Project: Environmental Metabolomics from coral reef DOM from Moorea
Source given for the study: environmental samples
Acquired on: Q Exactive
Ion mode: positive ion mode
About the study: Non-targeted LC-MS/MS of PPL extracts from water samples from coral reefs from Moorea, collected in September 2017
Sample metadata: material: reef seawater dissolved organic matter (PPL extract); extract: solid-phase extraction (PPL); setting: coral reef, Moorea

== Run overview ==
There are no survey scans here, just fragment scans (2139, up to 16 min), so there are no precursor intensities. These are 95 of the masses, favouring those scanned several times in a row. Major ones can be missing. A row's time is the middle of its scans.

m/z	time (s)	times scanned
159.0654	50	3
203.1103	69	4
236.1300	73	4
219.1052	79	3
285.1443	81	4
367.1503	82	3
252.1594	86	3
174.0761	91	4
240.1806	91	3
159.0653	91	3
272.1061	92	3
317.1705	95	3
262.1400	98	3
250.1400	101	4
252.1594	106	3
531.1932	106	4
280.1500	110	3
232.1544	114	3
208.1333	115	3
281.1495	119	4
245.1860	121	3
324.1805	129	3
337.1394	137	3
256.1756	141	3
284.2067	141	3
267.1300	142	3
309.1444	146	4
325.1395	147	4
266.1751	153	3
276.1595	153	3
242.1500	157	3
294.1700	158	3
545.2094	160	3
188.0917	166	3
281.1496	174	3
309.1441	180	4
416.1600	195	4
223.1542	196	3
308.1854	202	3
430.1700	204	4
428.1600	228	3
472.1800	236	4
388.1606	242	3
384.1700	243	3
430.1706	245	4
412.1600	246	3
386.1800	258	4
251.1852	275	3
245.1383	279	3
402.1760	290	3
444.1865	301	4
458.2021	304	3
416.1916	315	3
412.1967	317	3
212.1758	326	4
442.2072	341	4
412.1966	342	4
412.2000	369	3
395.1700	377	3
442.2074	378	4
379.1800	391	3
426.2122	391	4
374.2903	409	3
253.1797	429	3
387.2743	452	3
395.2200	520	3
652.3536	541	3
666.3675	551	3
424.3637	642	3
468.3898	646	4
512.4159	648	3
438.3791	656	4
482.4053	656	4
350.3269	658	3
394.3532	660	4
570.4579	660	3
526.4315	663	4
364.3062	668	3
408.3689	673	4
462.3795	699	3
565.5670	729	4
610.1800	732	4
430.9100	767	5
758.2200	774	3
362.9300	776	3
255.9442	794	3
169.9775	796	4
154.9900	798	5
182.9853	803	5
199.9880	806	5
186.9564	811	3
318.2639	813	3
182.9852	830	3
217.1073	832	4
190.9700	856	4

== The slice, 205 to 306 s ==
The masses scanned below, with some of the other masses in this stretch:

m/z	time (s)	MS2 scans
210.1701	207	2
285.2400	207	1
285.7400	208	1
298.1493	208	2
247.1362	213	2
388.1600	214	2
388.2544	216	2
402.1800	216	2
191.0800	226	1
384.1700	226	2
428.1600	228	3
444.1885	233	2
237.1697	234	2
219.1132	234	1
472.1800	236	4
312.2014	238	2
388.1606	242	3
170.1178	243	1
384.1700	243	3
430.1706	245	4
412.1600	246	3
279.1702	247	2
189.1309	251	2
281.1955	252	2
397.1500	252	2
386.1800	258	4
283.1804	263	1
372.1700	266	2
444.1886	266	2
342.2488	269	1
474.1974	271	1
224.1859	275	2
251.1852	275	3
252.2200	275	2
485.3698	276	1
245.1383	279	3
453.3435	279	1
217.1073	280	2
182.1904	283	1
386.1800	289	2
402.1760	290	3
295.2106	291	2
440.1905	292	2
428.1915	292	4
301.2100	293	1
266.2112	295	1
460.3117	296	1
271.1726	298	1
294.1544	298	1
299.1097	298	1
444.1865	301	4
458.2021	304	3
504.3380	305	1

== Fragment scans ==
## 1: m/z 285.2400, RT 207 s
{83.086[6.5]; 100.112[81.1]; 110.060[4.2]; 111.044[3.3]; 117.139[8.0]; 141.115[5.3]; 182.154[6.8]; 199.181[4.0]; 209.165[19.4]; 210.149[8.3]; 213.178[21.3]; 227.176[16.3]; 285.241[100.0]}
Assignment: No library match. No formula scored well. Fragments with one fitting formula: 83.086 C6H11+.

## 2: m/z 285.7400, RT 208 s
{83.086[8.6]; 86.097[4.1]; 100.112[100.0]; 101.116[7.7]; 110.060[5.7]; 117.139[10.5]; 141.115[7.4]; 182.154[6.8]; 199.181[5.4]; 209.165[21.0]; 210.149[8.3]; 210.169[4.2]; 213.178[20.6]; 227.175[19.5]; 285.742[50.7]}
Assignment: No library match. No formula scored well. Fragments with one fitting formula: 83.086 C6H11+.

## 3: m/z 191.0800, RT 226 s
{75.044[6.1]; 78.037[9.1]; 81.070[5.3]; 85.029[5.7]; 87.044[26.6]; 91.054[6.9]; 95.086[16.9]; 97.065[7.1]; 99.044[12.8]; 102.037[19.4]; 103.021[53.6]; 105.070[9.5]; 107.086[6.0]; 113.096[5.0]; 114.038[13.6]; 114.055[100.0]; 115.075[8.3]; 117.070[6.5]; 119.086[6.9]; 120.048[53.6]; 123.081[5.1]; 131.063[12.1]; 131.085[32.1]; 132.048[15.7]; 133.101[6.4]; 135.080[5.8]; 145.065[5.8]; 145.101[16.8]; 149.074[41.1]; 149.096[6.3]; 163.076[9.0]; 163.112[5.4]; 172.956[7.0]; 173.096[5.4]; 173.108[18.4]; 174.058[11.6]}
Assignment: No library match. No formula scored well. Fragments with one fitting formula: 135.080 C9H11O+, 123.081 C8H11O+, 119.086 C9H11+, 117.070 C9H9+, 115.075 C6H11O2+, 114.055 C5H8NO2+, 107.086 C8H11+, 105.070 C8H9+, 99.044 C5H7O2+, 97.065 C6H9O+, 95.086 C7H11+, 91.054 C7H7+, 87.044 C4H7O2+, 85.029 C4H5O2+, 81.070 C6H9+, 75.044 C3H7O2+.

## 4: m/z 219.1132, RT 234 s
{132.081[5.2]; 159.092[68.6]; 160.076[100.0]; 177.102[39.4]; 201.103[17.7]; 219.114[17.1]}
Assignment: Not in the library, but it fragments like C5:0 Serotonin (CCCCC(=O)NCCc1c[nH]c2ccc(O)cc12) offset by -42.0470 = -C3H6. Formula C12H14N2O2, [M+H]+. The link is tentative.
Assigned peaks:
219.114 precursor
201.103 C12H13N2O+ (loss of H2O)
177.102 C10H13N2O+ (loss of C2H2O)
160.076 C10H10NO+ (loss of C2H5NO)
159.092 C10H11N2+ (loss of C2H4O2)
132.081 C9H10N+ (loss of C3H5NO2)

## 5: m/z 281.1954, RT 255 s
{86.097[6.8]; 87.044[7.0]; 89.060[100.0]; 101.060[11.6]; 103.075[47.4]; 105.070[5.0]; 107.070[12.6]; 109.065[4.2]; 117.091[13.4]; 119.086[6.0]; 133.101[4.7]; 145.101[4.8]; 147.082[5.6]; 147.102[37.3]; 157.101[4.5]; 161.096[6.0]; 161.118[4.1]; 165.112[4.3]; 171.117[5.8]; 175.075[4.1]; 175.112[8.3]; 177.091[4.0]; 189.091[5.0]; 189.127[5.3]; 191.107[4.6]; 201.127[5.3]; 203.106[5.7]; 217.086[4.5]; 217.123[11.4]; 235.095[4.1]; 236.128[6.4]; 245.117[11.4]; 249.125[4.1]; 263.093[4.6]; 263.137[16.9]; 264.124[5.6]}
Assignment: Ion C13H29O6+, likely [M+H]+ of C13H28O6; structure open. Estimated probability 0.97. Class: Organooxygen compounds.
Assigned peaks:
165.112 C7H17O4+
161.118 C8H17O3+
147.102 C7H15O3+
145.101 C11H13+
133.101 C10H13+
119.086 C9H11+
117.091 C6H13O2+
109.065 C7H9O+
107.070 C4H11O3+
105.070 C8H9+
103.075 C5H11O2+
101.060 C5H9O2+
89.060 C4H9O2+
87.044 C4H7O2+

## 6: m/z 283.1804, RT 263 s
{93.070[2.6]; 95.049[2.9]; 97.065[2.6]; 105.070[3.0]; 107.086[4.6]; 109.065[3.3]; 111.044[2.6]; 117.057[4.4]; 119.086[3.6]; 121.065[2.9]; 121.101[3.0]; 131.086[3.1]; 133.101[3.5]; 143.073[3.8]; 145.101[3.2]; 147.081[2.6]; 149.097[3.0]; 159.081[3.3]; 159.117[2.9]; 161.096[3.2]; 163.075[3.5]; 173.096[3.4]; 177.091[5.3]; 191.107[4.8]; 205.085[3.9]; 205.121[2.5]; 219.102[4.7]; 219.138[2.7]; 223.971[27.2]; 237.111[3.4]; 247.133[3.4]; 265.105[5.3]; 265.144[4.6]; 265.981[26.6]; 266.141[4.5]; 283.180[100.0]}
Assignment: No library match. No formula scored well. Fragments with one fitting formula: 159.117 C12H15+, 149.097 C10H13O+, 145.101 C11H13+, 133.101 C10H13+, 131.086 C10H11+, 121.101 C9H13+, 121.065 C8H9O+, 119.086 C9H11+, 109.065 C7H9O+, 107.086 C8H11+, 105.070 C8H9+, 97.065 C6H9O+, 95.049 C6H7O+, 93.070 C7H9+.

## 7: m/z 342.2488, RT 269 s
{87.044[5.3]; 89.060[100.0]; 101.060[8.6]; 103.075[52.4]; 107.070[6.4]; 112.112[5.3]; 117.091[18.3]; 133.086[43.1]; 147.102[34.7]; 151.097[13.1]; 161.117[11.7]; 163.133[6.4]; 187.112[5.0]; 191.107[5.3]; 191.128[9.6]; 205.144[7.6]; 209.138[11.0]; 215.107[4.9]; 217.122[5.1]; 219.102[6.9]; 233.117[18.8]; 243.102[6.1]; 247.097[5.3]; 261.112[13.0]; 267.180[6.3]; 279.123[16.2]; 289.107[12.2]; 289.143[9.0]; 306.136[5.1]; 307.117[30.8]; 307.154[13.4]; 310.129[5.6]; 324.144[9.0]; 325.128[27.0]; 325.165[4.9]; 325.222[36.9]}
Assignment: Ion C15H36NO7+, likely [M+NH4]+ of C15H32O7; structure open. Estimated probability 0.92. Class: Organooxygen compounds.
Assigned peaks:
325.222 C15H33O7+ (loss of NH3)
267.180 C12H27O6+ (loss of C3H9NO)
209.138 C9H21O5+
187.112 C13H15O+
163.133 C8H19O3+
161.117 C8H17O3+
151.097 C6H15O4+
147.102 C7H15O3+
133.086 C6H13O3+
117.091 C6H13O2+
107.070 C4H11O3+
103.075 C5H11O2+
101.060 C5H9O2+
89.060 C4H9O2+
87.044 C4H7O2+

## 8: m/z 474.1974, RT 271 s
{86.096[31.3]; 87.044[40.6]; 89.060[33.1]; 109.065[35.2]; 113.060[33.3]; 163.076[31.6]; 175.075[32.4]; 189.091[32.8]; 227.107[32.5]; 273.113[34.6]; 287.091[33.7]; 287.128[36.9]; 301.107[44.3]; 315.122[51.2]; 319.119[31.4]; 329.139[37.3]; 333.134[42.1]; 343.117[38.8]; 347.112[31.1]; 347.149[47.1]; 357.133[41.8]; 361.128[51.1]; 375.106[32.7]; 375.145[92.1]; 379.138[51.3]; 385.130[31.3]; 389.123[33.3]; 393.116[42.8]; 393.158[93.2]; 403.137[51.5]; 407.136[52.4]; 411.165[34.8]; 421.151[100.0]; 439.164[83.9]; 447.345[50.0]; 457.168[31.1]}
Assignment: The ion is C21H32NO11+. Estimated probability 0.97.
Assigned peaks:
421.151 C21H25O9+ (loss of 2 H2O + NH3)
411.165 C20H27O9+ (loss of CH5NO2)
389.123 C20H21O8+
385.130 C21H21O7+
379.138 C19H23O8+
375.145 C20H23O7+
375.106 C19H19O8+
361.128 C19H21O7+
357.133 C20H21O6+
347.149 C19H23O6+
347.112 C18H19O7+
343.117 C19H19O6+
333.134 C18H21O6+
329.139 C19H21O5+
315.122 C18H19O5+
227.107 C15H15O2+
189.091 C12H13O2+
175.075 C11H11O2+
163.076 C10H11O2+
113.060 C6H9O2+
109.065 C7H9O+
89.060 C4H9O2+
87.044 C4H7O2+

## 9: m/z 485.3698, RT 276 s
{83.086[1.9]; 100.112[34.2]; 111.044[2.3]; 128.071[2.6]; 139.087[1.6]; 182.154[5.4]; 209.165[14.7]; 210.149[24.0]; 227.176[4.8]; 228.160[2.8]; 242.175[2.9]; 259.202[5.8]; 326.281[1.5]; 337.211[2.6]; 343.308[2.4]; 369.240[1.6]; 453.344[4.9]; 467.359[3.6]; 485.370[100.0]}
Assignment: Ion C25H49N4O5+, likely [M+H]+ of C25H48N4O5; structure open. Estimated probability 0.99. Class: Carboxylic acids and derivatives.
Assigned peaks:
485.370 precursor
467.359 C25H47N4O4+ (loss of H2O)
453.344 C24H45N4O4+ (loss of CH4O)
369.240 C19H33N2O5+
343.308 C18H39N4O2+
326.281 C18H36N3O2+
259.202 C13H27N2O3+
242.175 C13H24NO3+
228.160 C12H22NO3+
227.176 C12H23N2O2+
210.149 C12H20NO2+
209.165 C12H21N2O+
182.154 C11H20NO+
139.087 C7H11N2O+
128.071 C6H10NO2+
111.044 C6H7O2+
100.112 C6H14N+
83.086 C6H11+

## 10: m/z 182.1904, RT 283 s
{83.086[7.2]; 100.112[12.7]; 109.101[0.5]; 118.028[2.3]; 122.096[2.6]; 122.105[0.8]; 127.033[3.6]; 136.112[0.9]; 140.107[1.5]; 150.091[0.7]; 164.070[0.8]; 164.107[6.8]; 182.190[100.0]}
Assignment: The ion is C12H24N+. Estimated probability 0.98.
Assigned peaks:
182.190 precursor
109.101 C8H13+ (loss of C4H11N)
100.112 C6H14N+ (loss of C6H10)
83.086 C6H11+ (loss of C6H13N)

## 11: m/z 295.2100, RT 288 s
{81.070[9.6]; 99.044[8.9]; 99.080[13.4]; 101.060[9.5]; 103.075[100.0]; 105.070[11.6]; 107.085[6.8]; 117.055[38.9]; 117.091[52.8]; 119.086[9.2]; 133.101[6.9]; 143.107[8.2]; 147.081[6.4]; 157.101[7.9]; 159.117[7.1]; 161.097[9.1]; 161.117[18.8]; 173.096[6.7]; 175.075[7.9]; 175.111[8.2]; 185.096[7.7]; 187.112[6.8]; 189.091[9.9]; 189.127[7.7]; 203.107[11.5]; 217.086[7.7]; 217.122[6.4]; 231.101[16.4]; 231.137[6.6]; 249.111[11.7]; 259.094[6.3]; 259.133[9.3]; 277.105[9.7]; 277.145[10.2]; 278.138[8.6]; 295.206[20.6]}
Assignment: Ion C14H31O6+, likely [M+H]+ of C14H30O6; structure open. Estimated probability 0.92.
Assigned peaks:
161.117 C8H17O3+
161.097 C11H13O+
159.117 C12H15+
157.101 C12H13+
147.081 C10H11O+
143.107 C8H15O2+
133.101 C10H13+
119.086 C9H11+
117.091 C6H13O2+
117.055 C5H9O3+
107.085 C8H11+
105.070 C8H9+
103.075 C5H11O2+
101.060 C5H9O2+
99.080 C6H11O+
99.044 C5H7O2+
81.070 C6H9+

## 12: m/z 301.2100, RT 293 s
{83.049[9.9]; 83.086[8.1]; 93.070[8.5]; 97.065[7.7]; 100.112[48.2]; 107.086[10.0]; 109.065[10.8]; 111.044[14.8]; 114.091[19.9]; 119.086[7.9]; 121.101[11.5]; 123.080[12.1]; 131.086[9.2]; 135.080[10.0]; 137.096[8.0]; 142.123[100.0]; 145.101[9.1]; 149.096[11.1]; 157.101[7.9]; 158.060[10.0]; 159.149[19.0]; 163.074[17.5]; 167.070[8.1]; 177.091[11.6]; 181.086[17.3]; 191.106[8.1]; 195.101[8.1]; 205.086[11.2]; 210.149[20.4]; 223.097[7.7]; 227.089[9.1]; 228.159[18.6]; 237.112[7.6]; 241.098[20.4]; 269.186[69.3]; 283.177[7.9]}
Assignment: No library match. No formula scored well. Fragments with one fitting formula: 159.149 C8H19N2O+, 123.080 C8H11O+, 100.112 C6H14N+, 97.065 C6H9O+, 93.070 C7H9+, 83.086 C6H11+, 83.049 C5H7O+.

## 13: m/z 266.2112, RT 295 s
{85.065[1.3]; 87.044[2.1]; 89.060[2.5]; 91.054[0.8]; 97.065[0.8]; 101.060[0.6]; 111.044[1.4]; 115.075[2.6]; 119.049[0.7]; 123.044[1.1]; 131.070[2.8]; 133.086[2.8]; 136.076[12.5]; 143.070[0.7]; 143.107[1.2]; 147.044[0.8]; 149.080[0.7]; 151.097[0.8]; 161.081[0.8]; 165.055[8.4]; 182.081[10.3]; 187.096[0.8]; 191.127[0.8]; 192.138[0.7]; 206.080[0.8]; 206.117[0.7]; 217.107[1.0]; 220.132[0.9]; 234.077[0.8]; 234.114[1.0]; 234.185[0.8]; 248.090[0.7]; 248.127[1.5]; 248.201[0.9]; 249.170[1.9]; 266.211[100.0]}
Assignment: Tentative composition C16H28NO2+. The call may need more than this one scan.

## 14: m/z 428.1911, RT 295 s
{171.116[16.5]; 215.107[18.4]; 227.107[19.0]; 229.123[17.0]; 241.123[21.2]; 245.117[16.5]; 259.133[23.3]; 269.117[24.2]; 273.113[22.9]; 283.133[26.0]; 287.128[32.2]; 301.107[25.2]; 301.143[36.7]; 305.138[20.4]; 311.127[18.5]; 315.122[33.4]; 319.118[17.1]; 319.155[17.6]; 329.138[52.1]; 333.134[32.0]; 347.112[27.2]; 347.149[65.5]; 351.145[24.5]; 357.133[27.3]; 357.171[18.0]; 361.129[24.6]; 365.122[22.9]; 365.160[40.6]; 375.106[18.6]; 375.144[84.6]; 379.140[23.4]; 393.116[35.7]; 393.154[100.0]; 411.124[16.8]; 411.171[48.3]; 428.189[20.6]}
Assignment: Ion C20H30NO9+, likely [M+NH4]+ of C20H26O9; structure open. Estimated probability 0.97.
Assigned peaks:
428.189 precursor
393.154 C20H25O8+ (loss of H2O + NH3)
379.140 C19H23O8+
375.144 C20H23O7+ (loss of 2 H2O + NH3)
365.160 C19H25O7+ (loss of CH5NO2)
365.122 C18H21O8+
361.129 C19H21O7+
357.133 C20H21O6+
351.145 C18H23O7+ (loss of C2H7NO2)
347.149 C19H23O6+
347.112 C18H19O7+
333.134 C18H21O6+
329.138 C19H21O5+
319.155 C18H23O5+
319.118 C17H19O6+
315.122 C18H19O5+
311.127 C19H19O4+
305.138 C17H21O5+
301.143 C18H21O4+
301.107 C17H17O5+
287.128 C17H19O4+
283.133 C18H19O3+
269.117 C17H17O3+
259.133 C16H19O3+
245.117 C15H17O3+
229.123 C15H17O2+
227.107 C15H15O2+
215.107 C14H15O2+
171.116 C13H15+

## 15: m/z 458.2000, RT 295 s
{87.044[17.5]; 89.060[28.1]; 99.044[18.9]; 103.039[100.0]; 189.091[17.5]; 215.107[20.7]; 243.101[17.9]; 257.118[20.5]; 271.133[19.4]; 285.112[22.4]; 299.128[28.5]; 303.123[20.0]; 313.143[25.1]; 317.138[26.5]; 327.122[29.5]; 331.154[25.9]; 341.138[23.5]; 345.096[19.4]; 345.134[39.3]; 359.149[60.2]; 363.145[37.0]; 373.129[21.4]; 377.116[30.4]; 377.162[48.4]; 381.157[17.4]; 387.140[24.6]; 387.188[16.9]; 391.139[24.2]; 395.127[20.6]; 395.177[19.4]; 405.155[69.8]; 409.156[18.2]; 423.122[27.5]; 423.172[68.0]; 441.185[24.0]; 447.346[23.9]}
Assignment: Ion C21H32NO10+, likely [M+NH4]+ of C21H28O10; structure open. Estimated probability 0.94.
Assigned peaks:
405.155 C21H25O8+ (loss of 2 H2O + NH3)
391.139 C20H23O8+
387.188 C18H29NO8+•
373.129 C20H21O7+
363.145 C19H23O7+
359.149 C20H23O6+
345.134 C19H21O6+
345.096 C18H17O7+
341.138 C20H21O5+
331.154 C19H23O5+
327.122 C19H19O5+
317.138 C18H21O5+
313.143 C19H21O4+
299.128 C18H19O4+
243.101 C15H15O3+
215.107 C14H15O2+
189.091 C12H13O2+
103.039 C4H7O3+
99.044 C5H7O2+
89.060 C4H9O2+
87.044 C4H7O2+

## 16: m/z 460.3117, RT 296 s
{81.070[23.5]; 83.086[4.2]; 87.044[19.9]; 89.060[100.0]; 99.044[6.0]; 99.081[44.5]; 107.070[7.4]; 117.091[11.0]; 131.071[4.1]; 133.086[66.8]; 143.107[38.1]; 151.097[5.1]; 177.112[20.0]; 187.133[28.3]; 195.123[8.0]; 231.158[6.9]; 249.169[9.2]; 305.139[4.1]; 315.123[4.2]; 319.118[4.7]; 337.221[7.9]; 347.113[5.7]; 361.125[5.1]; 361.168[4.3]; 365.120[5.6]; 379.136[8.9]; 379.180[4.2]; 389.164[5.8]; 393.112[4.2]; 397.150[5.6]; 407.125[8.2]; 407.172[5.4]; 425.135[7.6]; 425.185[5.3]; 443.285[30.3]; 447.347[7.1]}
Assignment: Ion C20H46NO10+, likely [M+NH4]+ of C20H42O10; structure open. Estimated probability 0.96. Class: Organooxygen compounds.
Assigned peaks:
443.285 C20H43O10+ (loss of NH3)
249.169 C12H25O5+
231.158 C12H23O4+
195.123 C8H19O5+
187.133 C10H19O3+
177.112 C8H17O4+
151.097 C6H15O4+
143.107 C8H15O2+
133.086 C6H13O3+
131.071 C6H11O3+
117.091 C6H13O2+
107.070 C4H11O3+
99.081 C6H11O+
99.044 C5H7O2+
89.060 C4H9O2+
87.044 C4H7O2+
83.086 C6H11+
81.070 C6H9+

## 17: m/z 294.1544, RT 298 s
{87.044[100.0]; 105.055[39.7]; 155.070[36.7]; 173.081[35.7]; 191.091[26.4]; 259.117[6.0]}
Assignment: Tentatively 3R-[3R-(3R-Hydroxybutyryloxy)-butyryloxy)buteric acid, CC(O)CC(=O)OC(C)CC(=O)OC(C)CC(=O)O (C12H20O7, [M+NH4]+). Estimated probability 0.70.
Possible structures for C12H20O7 [M+NH4]+ (probability):
3R-[3R-(3R-Hydroxybutyryloxy)-butyryloxy)buteric acid, CC(O)CC(=O)OC(C)CC(=O)OC(C)CC(=O)O (70%)
something else (30%)
Assigned peaks:
259.117 C12H19O6+ (loss of H2O + NH3)
191.091 C8H15O5+
173.081 C8H13O4+
155.070 C8H11O3+
105.055 C4H9O3+
87.044 C4H7O2+

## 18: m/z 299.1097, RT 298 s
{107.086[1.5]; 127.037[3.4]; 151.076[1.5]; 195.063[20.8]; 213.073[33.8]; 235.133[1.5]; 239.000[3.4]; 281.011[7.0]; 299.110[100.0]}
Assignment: Elutes with scan 17, and the two masses fit one molecule, C12H20O7, as [M+NH4]+ there and [M+Na]+ here. That would make the ion C12H20NaO7+.
Possible structures for C12H20O7 [M+Na]+ (probability):
3R-[3R-(3R-Hydroxybutyryloxy)-butyryloxy)buteric acid, CC(O)CC(=O)OC(C)CC(=O)OC(C)CC(=O)O (49%)
something else (51%)
Assigned peaks:
299.110 precursor
213.073 C8H14NaO5+ (loss of C4H6O2)
195.063 C8H12NaO4+
151.076 C9H11O2+
127.037 C4H8NaO3+
107.086 C8H11+

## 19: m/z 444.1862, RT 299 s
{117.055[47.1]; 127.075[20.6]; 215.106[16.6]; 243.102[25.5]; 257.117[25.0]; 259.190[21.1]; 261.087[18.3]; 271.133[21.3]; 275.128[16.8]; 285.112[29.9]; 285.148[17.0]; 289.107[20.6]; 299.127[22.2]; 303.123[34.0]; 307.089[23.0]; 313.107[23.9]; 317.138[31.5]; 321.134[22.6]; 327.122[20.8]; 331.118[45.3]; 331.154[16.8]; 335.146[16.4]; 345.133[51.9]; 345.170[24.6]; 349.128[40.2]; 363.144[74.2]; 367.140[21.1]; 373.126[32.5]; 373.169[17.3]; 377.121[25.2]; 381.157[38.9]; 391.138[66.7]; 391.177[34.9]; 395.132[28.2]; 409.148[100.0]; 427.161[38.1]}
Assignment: The ion is C20H30NO10+. Estimated probability 1.00.
Assigned peaks:
427.161 C20H27O10+ (loss of NH3)
409.148 C20H25O9+ (loss of H2O + NH3)
395.132 C19H23O9+
391.138 C20H23O8+ (loss of 2 H2O + NH3)
367.140 C18H23O8+ (loss of C2H7NO2)
363.144 C19H23O7+
349.128 C18H21O7+
345.133 C19H21O6+
331.154 C19H23O5+
331.118 C18H19O6+
327.122 C19H19O5+
321.134 C17H21O6+
317.138 C18H21O5+
313.107 C18H17O5+
307.089 C11H17NO9+•
303.123 C17H19O5+
299.127 C18H19O4+
285.148 C18H21O3+
285.112 C17H17O4+
275.128 C16H19O4+
271.133 C17H19O3+
259.190 C14H27O4+
243.102 C15H15O3+
215.106 C14H15O2+
127.075 C7H11O2+
117.055 C5H9O3+

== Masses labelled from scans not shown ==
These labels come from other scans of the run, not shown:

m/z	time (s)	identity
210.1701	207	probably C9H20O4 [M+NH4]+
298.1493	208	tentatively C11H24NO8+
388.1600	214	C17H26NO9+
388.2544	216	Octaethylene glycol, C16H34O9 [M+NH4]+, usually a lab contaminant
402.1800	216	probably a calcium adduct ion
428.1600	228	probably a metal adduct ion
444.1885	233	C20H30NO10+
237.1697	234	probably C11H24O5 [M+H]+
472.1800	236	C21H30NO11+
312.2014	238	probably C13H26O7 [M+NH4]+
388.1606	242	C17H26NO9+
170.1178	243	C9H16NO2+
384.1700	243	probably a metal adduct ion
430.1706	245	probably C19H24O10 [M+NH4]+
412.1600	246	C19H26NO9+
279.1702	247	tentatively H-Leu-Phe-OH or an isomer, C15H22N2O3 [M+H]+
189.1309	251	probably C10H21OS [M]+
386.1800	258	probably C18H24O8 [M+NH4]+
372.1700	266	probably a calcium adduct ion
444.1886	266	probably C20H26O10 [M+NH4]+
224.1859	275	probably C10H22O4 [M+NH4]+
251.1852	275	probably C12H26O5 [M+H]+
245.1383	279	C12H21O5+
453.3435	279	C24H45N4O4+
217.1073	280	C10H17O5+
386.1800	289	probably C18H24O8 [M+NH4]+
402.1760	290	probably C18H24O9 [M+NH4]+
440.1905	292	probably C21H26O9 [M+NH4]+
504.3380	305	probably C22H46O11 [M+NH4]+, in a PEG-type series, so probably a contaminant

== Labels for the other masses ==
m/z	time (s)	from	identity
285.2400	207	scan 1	not assigned
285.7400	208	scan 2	not assigned
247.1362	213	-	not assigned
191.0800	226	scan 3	not assigned
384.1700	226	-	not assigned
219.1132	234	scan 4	probably C12H14N2O2 [M+H]+
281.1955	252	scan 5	probably C13H28O6 [M+H]+
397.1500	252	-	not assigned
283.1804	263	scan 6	not assigned
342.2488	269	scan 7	probably C15H32O7 [M+NH4]+
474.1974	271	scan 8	C21H32NO11+
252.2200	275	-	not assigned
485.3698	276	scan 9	probably C25H48N4O5 [M+H]+
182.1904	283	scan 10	C12H24N+
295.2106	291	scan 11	probably C14H30O6 [M+H]+
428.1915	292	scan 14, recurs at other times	probably C20H26O9 [M+NH4]+ (perhaps background, or a peak's tail)
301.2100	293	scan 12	not assigned
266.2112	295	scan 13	tentatively C16H28NO2+
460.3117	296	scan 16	probably C20H42O10 [M+NH4]+, in a PEG-type series, so probably a contaminant
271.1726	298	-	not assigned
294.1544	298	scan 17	tentatively 3R-[3R-(3R-Hydroxybutyryloxy)-butyryloxy)buteric acid, C12H20O7 [M+NH4]+
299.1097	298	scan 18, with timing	probably [M+Na]+ of the molecule that gives 294.1544 (C12H20O7)
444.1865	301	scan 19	C20H30NO10+
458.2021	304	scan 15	probably C21H28O10 [M+NH4]+

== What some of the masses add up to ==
- At 298 s, 2 masses probably come from one molecule, tentatively 3R-[3R-(3R-Hydroxybutyryloxy)-butyryloxy)buteric acid (C12H20O7): 294.1544 [M+NH4]+ and 299.1097 [M+Na]+.